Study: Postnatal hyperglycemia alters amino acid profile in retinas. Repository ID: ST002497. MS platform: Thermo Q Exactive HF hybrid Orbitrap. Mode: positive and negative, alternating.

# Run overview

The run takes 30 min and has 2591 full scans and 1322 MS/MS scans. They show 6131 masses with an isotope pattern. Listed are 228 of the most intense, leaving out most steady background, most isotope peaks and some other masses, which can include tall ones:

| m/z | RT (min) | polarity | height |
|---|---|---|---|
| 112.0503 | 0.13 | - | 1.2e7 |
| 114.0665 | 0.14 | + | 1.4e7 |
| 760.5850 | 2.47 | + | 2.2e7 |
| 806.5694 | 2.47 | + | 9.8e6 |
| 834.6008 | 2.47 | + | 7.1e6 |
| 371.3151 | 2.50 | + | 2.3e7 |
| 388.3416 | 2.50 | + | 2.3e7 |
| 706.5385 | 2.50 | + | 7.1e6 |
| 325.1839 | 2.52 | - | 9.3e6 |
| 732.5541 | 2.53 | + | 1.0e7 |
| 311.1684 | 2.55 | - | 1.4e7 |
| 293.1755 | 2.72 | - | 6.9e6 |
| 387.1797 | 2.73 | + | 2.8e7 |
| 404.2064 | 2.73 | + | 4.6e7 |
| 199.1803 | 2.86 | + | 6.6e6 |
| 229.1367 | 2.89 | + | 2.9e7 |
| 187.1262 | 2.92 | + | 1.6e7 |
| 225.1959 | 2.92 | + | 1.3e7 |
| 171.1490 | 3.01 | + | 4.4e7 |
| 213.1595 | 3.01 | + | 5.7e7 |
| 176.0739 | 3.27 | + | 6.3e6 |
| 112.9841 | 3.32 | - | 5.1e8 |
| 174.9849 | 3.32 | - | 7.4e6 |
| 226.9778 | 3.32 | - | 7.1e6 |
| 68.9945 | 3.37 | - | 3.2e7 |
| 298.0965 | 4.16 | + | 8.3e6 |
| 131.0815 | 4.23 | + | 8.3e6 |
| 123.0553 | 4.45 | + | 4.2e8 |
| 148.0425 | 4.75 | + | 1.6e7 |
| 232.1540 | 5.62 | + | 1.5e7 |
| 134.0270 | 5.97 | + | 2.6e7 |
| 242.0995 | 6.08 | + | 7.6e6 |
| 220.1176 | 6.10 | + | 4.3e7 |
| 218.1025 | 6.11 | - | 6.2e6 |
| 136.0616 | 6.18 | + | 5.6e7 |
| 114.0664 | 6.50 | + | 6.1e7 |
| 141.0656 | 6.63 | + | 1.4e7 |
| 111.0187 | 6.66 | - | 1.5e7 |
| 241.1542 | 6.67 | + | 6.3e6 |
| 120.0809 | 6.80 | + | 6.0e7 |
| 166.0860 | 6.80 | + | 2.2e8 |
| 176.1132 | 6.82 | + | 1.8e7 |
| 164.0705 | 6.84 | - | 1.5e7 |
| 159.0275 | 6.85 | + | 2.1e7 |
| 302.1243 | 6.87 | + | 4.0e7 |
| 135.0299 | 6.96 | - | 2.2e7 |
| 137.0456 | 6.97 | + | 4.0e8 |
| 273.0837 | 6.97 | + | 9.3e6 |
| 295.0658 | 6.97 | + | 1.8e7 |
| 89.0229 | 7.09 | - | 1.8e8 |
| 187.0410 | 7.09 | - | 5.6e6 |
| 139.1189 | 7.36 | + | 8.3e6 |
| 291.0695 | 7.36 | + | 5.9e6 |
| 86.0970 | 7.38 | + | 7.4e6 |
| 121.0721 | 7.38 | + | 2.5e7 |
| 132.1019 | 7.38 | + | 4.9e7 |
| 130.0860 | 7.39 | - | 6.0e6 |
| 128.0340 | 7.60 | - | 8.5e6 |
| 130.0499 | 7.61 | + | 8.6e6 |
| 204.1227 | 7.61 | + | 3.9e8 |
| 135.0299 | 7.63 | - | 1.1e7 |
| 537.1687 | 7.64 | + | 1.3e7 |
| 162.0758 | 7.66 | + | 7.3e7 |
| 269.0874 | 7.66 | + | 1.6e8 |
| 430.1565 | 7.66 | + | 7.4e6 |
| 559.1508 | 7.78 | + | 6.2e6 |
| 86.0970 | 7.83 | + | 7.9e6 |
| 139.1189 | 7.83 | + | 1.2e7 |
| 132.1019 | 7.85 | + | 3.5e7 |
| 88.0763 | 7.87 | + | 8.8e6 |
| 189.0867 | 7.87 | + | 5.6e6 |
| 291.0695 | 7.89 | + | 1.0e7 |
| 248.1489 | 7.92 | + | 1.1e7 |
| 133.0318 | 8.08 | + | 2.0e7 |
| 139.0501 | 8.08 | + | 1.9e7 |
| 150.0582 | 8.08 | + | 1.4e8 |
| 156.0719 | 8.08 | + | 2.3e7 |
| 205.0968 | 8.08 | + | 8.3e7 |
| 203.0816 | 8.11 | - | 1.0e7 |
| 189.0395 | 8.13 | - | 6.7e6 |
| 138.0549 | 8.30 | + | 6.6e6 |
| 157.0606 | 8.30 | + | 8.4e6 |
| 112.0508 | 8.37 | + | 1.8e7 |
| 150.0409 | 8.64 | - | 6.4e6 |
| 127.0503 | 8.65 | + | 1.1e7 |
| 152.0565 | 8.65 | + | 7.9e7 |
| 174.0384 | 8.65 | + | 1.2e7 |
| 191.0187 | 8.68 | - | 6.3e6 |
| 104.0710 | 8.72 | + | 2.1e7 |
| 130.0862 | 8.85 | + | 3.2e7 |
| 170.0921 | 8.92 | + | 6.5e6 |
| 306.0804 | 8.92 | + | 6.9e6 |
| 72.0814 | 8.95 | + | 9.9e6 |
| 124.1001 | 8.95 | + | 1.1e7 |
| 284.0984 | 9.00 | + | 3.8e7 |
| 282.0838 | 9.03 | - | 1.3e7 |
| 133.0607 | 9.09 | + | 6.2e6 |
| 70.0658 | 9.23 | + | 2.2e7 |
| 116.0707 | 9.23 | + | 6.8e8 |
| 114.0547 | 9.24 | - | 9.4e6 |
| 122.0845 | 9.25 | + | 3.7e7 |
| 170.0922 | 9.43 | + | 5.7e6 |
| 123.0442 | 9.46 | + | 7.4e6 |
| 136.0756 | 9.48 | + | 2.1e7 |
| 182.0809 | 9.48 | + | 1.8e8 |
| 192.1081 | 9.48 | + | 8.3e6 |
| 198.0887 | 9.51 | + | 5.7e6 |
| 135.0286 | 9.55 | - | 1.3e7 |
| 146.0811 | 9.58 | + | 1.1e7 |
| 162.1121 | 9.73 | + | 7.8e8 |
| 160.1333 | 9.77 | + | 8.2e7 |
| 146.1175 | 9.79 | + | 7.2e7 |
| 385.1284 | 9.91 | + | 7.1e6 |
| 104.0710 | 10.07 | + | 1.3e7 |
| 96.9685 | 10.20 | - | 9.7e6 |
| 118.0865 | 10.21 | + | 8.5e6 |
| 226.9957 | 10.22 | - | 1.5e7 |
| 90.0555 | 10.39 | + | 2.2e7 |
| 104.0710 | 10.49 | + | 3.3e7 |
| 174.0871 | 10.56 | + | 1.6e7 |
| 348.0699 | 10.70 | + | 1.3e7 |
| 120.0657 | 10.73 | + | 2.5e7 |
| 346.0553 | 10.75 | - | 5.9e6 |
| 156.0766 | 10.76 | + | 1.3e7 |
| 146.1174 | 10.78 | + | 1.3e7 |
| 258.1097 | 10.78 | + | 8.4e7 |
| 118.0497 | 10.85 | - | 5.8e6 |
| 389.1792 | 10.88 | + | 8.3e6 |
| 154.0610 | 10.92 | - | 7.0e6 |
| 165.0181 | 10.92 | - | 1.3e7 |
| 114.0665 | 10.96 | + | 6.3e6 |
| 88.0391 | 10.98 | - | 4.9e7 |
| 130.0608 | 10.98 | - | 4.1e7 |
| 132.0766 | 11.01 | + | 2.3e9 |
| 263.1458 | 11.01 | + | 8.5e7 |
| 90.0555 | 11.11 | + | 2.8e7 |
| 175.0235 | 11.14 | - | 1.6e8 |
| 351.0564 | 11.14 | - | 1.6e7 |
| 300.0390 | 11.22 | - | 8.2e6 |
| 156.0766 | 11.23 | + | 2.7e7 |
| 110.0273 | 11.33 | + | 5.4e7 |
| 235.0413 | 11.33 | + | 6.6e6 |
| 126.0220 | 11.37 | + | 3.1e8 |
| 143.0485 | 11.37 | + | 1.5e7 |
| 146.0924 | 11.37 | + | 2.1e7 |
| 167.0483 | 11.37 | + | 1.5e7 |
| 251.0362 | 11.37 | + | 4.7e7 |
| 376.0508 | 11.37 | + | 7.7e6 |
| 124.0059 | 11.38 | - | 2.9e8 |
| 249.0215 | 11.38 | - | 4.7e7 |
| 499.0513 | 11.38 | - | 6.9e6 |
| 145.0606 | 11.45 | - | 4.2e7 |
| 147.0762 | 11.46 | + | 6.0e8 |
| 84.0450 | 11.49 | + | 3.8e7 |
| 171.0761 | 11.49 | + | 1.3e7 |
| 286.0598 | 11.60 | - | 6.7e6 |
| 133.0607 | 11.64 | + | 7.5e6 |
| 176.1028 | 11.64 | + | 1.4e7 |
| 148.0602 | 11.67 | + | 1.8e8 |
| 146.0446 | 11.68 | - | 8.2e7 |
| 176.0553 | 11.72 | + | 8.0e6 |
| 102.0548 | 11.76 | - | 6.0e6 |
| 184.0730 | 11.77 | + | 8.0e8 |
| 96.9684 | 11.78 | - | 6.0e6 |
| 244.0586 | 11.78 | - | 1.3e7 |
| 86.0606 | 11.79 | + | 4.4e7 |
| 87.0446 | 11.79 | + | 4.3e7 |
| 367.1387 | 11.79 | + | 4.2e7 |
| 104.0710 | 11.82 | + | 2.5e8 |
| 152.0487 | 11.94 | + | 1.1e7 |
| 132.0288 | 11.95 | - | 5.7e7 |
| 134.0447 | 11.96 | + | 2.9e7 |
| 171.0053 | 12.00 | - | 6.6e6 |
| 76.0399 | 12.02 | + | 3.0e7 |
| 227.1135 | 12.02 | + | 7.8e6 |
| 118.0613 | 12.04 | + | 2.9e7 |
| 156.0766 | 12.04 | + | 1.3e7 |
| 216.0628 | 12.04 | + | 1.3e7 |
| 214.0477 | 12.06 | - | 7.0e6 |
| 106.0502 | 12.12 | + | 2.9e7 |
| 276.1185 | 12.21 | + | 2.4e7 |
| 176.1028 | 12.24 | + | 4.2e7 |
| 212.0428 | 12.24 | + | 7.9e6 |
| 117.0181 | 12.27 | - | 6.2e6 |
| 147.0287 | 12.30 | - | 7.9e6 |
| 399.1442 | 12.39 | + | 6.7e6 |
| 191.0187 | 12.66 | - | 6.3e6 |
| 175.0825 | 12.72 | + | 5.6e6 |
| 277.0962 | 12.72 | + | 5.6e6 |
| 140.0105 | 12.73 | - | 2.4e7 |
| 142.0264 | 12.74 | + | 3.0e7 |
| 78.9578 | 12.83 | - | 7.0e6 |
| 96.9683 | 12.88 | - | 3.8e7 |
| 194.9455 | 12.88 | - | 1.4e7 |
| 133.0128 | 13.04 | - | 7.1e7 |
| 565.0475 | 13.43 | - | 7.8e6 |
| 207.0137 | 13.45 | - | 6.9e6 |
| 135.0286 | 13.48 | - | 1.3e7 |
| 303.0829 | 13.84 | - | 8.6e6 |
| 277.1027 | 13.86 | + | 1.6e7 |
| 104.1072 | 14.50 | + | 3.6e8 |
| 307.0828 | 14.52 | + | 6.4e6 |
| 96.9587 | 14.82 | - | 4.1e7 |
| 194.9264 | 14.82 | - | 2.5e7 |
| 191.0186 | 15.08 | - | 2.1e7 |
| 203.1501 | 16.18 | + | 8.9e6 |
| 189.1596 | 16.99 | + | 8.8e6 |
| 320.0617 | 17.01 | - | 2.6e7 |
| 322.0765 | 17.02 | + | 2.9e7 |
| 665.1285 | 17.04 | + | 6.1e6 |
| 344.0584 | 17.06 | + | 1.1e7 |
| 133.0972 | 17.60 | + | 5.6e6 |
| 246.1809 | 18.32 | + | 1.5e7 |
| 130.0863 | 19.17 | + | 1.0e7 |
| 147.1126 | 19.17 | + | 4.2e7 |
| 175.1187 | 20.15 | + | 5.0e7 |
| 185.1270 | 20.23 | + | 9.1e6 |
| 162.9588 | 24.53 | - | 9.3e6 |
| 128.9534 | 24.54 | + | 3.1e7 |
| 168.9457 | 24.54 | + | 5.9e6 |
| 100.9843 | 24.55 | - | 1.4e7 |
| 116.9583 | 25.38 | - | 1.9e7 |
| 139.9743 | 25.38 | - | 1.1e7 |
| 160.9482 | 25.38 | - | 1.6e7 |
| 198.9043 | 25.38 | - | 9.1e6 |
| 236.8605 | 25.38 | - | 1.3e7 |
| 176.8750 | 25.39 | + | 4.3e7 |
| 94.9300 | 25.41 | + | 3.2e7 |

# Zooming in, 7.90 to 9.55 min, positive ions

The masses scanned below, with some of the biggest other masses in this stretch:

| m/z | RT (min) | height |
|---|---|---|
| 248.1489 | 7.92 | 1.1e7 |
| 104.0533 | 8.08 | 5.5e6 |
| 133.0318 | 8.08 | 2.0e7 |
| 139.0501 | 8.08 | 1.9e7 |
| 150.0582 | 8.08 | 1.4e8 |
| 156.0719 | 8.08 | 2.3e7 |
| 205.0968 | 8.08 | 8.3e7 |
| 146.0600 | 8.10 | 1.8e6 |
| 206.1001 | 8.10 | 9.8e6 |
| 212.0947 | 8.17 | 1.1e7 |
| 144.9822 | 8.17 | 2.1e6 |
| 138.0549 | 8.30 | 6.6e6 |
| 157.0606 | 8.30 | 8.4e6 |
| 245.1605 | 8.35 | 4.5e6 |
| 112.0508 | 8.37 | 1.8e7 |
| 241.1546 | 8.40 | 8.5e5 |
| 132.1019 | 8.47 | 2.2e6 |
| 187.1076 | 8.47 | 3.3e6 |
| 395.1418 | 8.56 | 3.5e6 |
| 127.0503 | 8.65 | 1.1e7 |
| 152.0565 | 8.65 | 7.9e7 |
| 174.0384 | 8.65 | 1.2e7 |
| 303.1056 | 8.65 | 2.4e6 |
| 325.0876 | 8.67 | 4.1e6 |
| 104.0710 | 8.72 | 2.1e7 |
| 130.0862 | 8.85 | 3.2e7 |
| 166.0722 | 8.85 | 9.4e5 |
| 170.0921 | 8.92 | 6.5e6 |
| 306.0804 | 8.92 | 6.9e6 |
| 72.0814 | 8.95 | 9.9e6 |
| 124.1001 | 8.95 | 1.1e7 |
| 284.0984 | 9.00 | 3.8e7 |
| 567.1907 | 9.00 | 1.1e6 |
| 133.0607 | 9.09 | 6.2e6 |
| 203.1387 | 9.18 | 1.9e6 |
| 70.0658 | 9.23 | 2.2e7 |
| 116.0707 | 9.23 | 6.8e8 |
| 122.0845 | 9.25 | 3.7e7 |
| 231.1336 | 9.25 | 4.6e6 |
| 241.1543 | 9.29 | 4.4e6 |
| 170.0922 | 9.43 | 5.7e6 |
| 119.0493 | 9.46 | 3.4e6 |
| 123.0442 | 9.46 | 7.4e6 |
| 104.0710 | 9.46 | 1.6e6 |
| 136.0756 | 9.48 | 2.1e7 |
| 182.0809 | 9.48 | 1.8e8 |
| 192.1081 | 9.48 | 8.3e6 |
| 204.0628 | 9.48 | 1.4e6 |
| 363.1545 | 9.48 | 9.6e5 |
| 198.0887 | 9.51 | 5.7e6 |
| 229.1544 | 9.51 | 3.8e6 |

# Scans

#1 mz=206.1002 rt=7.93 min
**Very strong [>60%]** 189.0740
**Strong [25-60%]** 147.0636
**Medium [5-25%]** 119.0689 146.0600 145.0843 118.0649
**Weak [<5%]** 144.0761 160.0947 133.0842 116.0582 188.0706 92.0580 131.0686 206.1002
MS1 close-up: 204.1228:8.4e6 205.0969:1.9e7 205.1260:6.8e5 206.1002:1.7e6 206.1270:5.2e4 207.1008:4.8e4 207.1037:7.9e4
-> Likely magnesium adduct ion: MgC8H17NO2Na+. Estimated probability 0.74.

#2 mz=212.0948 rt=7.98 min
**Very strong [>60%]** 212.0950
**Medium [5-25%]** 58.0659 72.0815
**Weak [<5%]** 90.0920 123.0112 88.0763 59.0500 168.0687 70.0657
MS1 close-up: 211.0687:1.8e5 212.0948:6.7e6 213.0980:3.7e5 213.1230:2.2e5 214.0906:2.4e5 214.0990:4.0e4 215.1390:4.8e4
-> Composition C7H18NO4S+; not identified further. Estimated probability 1.00.

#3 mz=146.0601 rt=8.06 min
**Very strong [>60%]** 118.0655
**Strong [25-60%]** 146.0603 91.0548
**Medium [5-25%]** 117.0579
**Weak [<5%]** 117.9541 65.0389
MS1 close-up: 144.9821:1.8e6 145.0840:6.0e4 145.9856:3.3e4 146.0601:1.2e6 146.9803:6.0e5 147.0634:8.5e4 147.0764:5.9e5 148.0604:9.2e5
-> Composition C9H8NO+; not identified further. Estimated probability 1.00.

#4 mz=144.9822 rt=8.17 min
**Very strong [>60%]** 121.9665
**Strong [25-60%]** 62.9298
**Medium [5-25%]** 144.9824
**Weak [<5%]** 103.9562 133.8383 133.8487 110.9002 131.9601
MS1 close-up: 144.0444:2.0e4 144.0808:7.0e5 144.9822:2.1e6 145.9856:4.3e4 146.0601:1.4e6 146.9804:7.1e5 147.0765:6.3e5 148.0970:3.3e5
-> Reads as inorganic or metal-containing ion. Estimated probability 0.80.

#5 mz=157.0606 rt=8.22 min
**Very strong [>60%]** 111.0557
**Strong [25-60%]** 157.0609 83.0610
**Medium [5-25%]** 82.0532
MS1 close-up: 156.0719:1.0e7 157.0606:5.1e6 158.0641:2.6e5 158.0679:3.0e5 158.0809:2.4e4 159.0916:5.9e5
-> [M+H]+ of C6H8N2O3, probably O=C(O)C(O)Cc1c[nH]cn1. Estimated probability 0.81. Likely class: Azoles.
Possible structures for C6H8N2O3 [M+H]+ (probability):
- O=C(O)C(O)Cc1c[nH]cn1: 81%
- not listed: 19%

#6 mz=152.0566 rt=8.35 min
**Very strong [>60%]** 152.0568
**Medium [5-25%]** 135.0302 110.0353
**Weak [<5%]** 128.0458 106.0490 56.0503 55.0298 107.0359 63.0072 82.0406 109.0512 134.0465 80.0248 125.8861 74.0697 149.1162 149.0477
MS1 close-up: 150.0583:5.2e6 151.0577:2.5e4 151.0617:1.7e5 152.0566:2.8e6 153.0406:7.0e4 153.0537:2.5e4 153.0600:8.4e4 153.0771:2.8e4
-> Composition C5H6N5O+; not identified further. Estimated probability 1.00.

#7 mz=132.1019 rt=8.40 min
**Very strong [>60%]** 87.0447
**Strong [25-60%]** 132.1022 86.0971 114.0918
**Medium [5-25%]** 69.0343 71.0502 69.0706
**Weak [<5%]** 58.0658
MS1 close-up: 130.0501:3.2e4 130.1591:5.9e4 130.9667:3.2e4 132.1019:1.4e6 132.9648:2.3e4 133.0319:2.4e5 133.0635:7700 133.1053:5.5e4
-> C6H14NO2+; most likely C6H13NO2 as [M+H]+. No structure assigned. Estimated probability 0.98.
Possible structures for C6H13NO2 [M+H]+ (probability):
- 4-(dimethylamino)butanoic acid, CN(C)CCCC(=O)O: 50%
- not listed: 50%

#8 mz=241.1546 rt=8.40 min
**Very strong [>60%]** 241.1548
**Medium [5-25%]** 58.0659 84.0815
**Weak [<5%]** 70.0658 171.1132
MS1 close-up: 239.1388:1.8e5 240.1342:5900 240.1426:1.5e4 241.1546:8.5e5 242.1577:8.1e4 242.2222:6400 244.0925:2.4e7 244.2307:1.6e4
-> Composition C12H21N2O3+; not identified further. Estimated probability 0.98.

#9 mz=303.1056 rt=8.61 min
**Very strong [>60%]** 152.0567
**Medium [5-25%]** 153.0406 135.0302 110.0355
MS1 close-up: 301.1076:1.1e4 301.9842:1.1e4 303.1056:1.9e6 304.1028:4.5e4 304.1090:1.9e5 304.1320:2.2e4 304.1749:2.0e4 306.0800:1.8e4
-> This mass peaks at the same time as that of scan 6, and together they fit one molecule, C5H5N5O, as [M+H]+ there and [2M+H]+ here. That would make the ion C10H11N10O2+.

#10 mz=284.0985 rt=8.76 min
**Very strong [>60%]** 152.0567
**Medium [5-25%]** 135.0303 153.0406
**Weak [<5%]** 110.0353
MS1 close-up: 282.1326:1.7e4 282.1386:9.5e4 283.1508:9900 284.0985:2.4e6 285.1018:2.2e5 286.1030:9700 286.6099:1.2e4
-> C10H14N5O5+; most likely C10H13N5O5 as [M+H]+. No structure assigned. Estimated probability 1.00.
Possible structures for C10H13N5O5 [M+H]+ (probability):
- Guanosine, Nc1nc2c(ncn2C2OC(CO)C(O)C2O)c(=O)[nH]1: 43%
- not listed: 57%

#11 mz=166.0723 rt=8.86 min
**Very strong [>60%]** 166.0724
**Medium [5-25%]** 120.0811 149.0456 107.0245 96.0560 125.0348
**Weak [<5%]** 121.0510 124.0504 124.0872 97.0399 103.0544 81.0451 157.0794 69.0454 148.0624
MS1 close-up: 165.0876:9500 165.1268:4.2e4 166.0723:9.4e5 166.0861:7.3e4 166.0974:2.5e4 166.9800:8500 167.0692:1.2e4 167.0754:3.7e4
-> Best ion formula, uncertain: C6H8N5O+. The call may need more than this one scan. Estimated probability 0.73.

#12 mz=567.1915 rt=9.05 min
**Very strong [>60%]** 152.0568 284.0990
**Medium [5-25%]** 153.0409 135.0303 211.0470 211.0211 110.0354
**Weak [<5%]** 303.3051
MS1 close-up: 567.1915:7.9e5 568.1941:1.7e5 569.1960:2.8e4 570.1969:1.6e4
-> This mass peaks at the same time as that of scan 10, and together they fit one molecule, C10H13N5O5, as [M+H]+ there and [2M+H]+ here. So this ion is probably C20H27N10O10+.

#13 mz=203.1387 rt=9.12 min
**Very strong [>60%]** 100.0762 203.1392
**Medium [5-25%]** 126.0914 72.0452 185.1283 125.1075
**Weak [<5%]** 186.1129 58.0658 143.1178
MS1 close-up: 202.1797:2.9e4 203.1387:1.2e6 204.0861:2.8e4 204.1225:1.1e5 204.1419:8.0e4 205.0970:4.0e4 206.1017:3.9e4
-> Tentatively N-Acetylisoputreanine, CC(=O)NCCCNCCCC(=O)O (C9H18N2O3, [M+H]+). Estimated probability 0.68.
Possible structures for C9H18N2O3 [M+H]+ (probability):
- N-Acetylisoputreanine, CC(=O)NCCCNCCCC(=O)O: 68%
- not listed: 32%

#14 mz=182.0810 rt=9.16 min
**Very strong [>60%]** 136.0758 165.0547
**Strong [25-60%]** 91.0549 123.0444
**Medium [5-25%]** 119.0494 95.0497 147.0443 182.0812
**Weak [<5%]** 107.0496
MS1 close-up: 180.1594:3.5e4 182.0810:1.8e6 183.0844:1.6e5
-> Neutral formula C9H11NO3 ([M+H]+); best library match Tyrosine, SMILES O=C(O)C(N)Cc1ccc(O)cc1.

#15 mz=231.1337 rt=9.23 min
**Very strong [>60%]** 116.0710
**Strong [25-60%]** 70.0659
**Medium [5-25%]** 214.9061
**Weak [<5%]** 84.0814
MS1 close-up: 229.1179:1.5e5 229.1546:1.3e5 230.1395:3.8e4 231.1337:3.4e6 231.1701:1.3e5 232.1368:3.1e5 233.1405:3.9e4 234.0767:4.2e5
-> Composition C10H19N2O4+; not identified further. Estimated probability 1.00.

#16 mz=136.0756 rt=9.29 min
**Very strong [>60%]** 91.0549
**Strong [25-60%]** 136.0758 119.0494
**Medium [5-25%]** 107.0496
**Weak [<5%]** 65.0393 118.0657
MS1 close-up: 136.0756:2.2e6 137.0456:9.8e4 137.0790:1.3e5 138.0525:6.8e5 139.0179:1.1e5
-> Appears at about the same time as scan 14, whose fragments include this mass, so it may be a piece broken off in the ion source. Without that clue: Composition C8H10NO+; not identified further. Estimated probability 1.00.

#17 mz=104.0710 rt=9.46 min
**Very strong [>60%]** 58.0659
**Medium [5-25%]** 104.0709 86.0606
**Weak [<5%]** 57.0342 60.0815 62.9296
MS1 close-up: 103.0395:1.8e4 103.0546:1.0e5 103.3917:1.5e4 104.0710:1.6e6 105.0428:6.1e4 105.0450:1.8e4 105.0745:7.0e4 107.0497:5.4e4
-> [M+H]+ of C4H9NO2, probably 3-aminoisobutanoic acid, CC(CN)C(=O)O. Estimated probability 0.70.
Possible structures for C4H9NO2 [M+H]+ (probability):
- 3-aminoisobutanoic acid, CC(CN)C(=O)O: 70%
- not listed: 30%

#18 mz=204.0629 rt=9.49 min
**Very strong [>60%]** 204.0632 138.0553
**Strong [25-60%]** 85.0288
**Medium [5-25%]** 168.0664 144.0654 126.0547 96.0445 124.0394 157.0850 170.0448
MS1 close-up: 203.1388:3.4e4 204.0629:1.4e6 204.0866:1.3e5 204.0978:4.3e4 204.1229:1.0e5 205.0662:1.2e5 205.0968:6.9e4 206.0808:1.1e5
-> This mass peaks at the same time as that of scan 14, and together they fit one molecule, C9H11NO3, as [M+H]+ there and [M+Na]+ here. So this ion is probably C9H11NNaO3+.

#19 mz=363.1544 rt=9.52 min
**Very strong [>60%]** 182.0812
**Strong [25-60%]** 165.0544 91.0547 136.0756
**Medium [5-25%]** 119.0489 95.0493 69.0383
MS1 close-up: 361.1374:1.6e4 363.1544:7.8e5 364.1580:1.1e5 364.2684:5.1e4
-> This mass peaks at the same time as that of scan 14, and together they fit one molecule, C9H11NO3, as [M+H]+ there and [2M+H]+ here. The ion is then C18H23N2O6+.

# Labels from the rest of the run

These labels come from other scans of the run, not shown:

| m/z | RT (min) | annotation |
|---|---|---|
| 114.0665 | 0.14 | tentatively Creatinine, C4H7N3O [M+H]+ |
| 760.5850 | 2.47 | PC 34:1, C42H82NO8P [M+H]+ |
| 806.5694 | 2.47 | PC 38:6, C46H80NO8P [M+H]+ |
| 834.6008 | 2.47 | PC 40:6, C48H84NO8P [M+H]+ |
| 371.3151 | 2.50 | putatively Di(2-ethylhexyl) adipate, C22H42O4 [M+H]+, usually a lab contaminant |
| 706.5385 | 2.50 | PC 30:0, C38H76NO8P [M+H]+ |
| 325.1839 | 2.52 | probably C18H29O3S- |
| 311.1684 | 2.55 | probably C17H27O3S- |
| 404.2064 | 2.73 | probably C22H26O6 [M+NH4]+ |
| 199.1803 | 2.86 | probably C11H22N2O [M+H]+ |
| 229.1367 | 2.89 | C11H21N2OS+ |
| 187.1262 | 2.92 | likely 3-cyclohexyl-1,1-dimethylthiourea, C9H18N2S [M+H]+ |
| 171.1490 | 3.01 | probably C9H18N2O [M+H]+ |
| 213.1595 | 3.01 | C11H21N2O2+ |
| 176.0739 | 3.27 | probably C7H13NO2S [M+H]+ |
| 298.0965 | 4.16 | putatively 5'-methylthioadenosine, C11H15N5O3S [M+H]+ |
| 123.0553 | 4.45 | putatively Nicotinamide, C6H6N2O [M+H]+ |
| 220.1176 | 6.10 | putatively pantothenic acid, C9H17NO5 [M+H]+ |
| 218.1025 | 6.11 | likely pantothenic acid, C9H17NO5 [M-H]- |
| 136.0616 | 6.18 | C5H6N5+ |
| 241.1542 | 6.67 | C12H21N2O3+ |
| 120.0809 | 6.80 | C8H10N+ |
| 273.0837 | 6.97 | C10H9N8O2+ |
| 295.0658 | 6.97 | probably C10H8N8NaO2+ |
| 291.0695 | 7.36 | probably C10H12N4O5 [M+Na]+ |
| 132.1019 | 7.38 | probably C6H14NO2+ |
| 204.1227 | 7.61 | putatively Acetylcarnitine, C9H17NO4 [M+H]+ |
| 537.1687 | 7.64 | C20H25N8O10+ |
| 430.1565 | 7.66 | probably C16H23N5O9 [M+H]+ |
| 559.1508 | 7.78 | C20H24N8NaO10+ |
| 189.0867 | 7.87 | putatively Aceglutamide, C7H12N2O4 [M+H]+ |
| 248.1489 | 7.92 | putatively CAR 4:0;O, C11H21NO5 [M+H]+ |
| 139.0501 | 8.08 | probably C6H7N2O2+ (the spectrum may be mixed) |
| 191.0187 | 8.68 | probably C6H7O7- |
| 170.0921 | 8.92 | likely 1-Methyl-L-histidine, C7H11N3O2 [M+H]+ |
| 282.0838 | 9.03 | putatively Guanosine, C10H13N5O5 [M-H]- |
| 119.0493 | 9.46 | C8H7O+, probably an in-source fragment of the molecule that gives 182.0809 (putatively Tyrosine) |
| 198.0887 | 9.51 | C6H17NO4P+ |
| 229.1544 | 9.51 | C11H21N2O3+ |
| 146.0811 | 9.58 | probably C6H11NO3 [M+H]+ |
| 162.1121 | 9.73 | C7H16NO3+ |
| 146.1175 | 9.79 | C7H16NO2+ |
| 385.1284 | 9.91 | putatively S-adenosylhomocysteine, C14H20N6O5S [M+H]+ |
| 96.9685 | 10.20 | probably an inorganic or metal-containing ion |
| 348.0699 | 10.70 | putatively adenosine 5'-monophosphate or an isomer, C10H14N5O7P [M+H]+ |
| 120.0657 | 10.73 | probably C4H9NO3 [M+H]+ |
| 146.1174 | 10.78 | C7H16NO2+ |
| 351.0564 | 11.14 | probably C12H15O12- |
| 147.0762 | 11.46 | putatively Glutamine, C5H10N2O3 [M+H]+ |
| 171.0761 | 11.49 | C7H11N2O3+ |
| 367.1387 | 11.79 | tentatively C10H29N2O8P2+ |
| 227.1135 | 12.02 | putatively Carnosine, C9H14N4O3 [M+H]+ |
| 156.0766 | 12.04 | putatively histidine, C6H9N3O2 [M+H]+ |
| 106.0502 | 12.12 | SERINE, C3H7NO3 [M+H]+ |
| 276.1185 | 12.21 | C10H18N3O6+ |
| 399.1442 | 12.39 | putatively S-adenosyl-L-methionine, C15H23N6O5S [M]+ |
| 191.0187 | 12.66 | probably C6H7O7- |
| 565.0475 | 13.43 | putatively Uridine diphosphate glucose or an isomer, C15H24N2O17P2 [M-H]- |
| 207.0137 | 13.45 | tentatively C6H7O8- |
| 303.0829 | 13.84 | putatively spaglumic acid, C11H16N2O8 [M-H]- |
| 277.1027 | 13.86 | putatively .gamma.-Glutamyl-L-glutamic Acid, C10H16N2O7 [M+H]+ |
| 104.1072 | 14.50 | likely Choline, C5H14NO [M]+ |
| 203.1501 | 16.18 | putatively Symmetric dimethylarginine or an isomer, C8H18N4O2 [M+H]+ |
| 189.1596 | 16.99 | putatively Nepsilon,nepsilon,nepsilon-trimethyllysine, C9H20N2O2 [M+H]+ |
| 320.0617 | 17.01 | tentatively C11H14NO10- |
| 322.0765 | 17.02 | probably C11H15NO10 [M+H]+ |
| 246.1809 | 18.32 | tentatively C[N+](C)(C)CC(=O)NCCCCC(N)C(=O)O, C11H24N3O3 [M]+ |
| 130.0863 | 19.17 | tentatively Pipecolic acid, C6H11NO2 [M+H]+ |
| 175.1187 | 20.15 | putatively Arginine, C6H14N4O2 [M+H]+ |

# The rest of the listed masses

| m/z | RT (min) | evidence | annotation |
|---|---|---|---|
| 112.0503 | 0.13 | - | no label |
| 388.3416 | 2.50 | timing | probably [M+NH4]+ of the molecule that gives 371.3151 (putatively Di(2-ethylhexyl) adipate), usually a lab contaminant |
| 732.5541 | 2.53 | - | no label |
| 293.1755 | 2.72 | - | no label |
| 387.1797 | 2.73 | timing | probably [M+H]+ of the molecule that gives 404.2064 (C22H26O6) |
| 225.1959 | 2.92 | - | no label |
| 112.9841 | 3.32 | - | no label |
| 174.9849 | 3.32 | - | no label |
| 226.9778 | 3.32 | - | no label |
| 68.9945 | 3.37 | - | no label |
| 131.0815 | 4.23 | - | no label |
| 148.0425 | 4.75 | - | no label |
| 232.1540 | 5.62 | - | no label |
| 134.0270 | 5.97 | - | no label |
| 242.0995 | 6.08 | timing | probably [M+Na]+ of the molecule that gives 220.1176 (putatively pantothenic acid) |
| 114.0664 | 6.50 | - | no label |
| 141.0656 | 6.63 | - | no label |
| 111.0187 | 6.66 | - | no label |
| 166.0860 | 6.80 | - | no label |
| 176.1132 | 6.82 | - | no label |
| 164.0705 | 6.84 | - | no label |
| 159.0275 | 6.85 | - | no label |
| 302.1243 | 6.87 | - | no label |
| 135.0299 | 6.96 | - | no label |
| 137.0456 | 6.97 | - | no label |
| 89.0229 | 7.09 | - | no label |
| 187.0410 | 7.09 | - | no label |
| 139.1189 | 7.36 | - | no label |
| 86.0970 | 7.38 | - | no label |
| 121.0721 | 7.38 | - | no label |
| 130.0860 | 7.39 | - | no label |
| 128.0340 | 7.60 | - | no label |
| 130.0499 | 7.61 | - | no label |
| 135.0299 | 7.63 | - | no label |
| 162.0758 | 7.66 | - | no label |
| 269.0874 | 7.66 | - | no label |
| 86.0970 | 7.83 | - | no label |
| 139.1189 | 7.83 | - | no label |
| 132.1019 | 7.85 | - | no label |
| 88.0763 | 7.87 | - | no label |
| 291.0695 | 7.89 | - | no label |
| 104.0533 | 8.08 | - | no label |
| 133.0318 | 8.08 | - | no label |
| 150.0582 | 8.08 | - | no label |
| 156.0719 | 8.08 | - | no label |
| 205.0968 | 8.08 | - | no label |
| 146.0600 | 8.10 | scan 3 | C9H8NO+ |
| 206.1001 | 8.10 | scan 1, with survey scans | probably an isotope peak of 205.0968 |
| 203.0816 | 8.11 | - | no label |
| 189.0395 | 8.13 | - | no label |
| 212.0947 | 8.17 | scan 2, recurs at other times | C7H18NO4S+ (perhaps background, or a peak's tail) |
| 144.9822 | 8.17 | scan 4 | probably an inorganic or metal-containing ion |
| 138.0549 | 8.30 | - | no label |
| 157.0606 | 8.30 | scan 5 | likely O=C(O)C(O)Cc1c[nH]cn1, C6H8N2O3 [M+H]+ |
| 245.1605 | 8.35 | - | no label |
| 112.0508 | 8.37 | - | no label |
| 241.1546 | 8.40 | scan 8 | C12H21N2O3+ |
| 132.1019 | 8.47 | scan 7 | probably C6H13NO2 [M+H]+ |
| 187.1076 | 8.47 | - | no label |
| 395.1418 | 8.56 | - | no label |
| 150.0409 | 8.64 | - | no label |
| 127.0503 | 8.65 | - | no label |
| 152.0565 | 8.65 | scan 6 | C5H6N5O+, which with 174.0384, 303.1056 and 325.0876 fits [M+H]+ of C5H5N5O |
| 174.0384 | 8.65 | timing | probably [M+Na]+ of the molecule that gives 152.0565 (C5H5N5O) |
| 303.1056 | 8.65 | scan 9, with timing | probably [2M+H]+ of the molecule that gives 152.0565 (C5H5N5O) |
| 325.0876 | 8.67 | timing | probably [2M+Na]+ of the molecule that gives 152.0565 (C5H5N5O) |
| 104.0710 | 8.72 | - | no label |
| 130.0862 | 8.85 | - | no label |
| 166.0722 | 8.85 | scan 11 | tentatively C6H8N5O+ |
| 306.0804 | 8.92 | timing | probably [M+Na]+ of the molecule that gives 284.0984 (C10H13N5O5) |
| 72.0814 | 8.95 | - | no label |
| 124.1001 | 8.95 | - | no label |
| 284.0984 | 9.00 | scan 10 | probably C10H13N5O5 [M+H]+ |
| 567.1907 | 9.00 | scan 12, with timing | probably [2M+H]+ of the molecule that gives 284.0984 (C10H13N5O5) |
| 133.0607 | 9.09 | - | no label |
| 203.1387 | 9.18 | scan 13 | tentatively N-Acetylisoputreanine, C9H18N2O3 [M+H]+ |
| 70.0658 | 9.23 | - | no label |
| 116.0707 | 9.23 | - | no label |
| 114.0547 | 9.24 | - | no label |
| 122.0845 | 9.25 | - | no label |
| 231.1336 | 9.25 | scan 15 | C10H19N2O4+ |
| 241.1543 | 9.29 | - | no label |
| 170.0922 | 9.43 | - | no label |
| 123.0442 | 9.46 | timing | probably an in-source fragment of the molecule that gives 182.0809 (putatively Tyrosine) |
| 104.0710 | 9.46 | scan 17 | likely 3-aminoisobutanoic acid, C4H9NO2 [M+H]+ |
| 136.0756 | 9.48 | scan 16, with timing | C8H10NO+, probably an in-source fragment of the molecule that gives 182.0809 (putatively Tyrosine) |
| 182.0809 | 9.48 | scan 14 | putatively Tyrosine, C9H11NO3 [M+H]+ |
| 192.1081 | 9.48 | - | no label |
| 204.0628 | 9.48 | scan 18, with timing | probably [M+Na]+ of the molecule that gives 182.0809 (putatively Tyrosine) |
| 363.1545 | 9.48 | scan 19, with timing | probably [2M+H]+ of the molecule that gives 182.0809 (putatively Tyrosine) |
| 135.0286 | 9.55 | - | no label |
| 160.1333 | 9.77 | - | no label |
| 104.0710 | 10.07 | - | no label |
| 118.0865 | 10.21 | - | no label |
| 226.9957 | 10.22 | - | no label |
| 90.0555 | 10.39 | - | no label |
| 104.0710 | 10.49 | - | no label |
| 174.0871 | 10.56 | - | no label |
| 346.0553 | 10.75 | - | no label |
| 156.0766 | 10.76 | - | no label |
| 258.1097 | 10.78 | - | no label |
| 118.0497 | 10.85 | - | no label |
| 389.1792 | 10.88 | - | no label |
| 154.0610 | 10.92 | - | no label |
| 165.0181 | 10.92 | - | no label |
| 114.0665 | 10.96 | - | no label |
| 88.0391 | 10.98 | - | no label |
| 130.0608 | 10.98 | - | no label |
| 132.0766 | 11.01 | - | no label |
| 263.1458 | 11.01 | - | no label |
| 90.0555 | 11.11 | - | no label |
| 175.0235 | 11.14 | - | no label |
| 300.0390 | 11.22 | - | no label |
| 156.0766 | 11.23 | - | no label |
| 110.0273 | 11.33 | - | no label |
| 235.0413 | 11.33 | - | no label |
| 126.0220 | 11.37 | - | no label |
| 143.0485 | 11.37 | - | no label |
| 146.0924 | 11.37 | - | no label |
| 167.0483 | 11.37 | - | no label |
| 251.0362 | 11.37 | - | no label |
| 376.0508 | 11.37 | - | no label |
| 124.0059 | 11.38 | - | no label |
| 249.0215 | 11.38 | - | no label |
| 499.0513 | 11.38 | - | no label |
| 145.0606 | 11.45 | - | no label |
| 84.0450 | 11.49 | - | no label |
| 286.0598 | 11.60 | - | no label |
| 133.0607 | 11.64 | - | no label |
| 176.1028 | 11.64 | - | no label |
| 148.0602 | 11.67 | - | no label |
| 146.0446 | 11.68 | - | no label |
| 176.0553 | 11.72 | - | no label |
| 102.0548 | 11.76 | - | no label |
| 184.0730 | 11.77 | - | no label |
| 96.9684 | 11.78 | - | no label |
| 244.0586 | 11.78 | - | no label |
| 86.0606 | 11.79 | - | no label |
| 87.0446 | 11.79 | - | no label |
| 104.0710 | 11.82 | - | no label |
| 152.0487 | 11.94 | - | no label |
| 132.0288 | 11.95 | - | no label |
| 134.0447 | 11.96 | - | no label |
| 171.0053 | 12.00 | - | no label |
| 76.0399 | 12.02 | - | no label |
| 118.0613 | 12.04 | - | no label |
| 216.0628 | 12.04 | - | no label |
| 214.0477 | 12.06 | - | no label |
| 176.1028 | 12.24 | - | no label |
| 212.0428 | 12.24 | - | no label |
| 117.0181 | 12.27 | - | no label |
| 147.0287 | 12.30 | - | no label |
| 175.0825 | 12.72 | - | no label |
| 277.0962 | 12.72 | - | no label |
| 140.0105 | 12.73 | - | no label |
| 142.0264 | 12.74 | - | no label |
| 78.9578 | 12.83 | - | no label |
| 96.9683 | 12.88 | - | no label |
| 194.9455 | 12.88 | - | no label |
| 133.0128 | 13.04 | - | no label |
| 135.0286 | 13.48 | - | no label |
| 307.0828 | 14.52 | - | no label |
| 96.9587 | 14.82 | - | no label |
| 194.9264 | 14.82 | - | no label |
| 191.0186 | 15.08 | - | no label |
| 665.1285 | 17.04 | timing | probably [2M+Na]+ of the molecule that gives 322.0765 (C11H15NO10) |
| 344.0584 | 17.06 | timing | probably [M+Na]+ of the molecule that gives 322.0765 (C11H15NO10) |
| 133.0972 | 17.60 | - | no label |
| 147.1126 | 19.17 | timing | probably [M+NH4]+ of the molecule that gives 130.0863 (tentatively Pipecolic acid) |
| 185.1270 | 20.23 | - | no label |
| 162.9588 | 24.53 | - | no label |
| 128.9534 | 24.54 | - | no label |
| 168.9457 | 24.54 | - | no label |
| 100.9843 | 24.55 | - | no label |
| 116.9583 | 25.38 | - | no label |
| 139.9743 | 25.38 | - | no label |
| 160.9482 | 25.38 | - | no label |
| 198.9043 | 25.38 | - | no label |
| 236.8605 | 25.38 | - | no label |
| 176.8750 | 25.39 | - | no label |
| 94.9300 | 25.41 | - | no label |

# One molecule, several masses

- At 2.50 min, 2 masses probably come from one molecule, putatively Di(2-ethylhexyl) adipate (C22H42O4), usually a lab contaminant: 371.3151 [M+H]+ and 388.3416 [M+NH4]+.
- At 2.73 min, 2 masses probably come from one molecule, C22H26O6: 404.2064 [M+NH4]+ and 387.1797 [M+H]+.
- At 6.10 min, 2 masses probably come from one molecule, putatively pantothenic acid (C9H17NO5): 220.1176 [M+H]+ and 242.0995 [M+Na]+.
- At 8.65 min, 4 masses probably come from one molecule, C5H5N5O: 152.0565 [M+H]+, 174.0384 [M+Na]+, 303.1056 [2M+H]+ and 325.0876 [2M+Na]+.
- At 9.00 min, 3 masses probably come from one molecule, C10H13N5O5: 284.0984 [M+H]+, 306.0804 [M+Na]+ and 567.1907 [2M+H]+.
- At 9.48 min, 6 masses probably come from one molecule, putatively Tyrosine (C9H11NO3): 182.0809 [M+H]+, 204.0628 [M+Na]+, 363.1545 [2M+H]+, 119.0493 fragment, 123.0442 fragment and 136.0756 fragment.
- At 17.02 min, 3 masses probably come from one molecule, C11H15NO10: 322.0765 [M+H]+, 344.0584 [M+Na]+ and 665.1285 [2M+Na]+.
- At 19.17 min, 2 masses probably come from one molecule, tentatively Pipecolic acid (C6H11NO2): 130.0863 [M+H]+ and 147.1126 [M+NH4]+.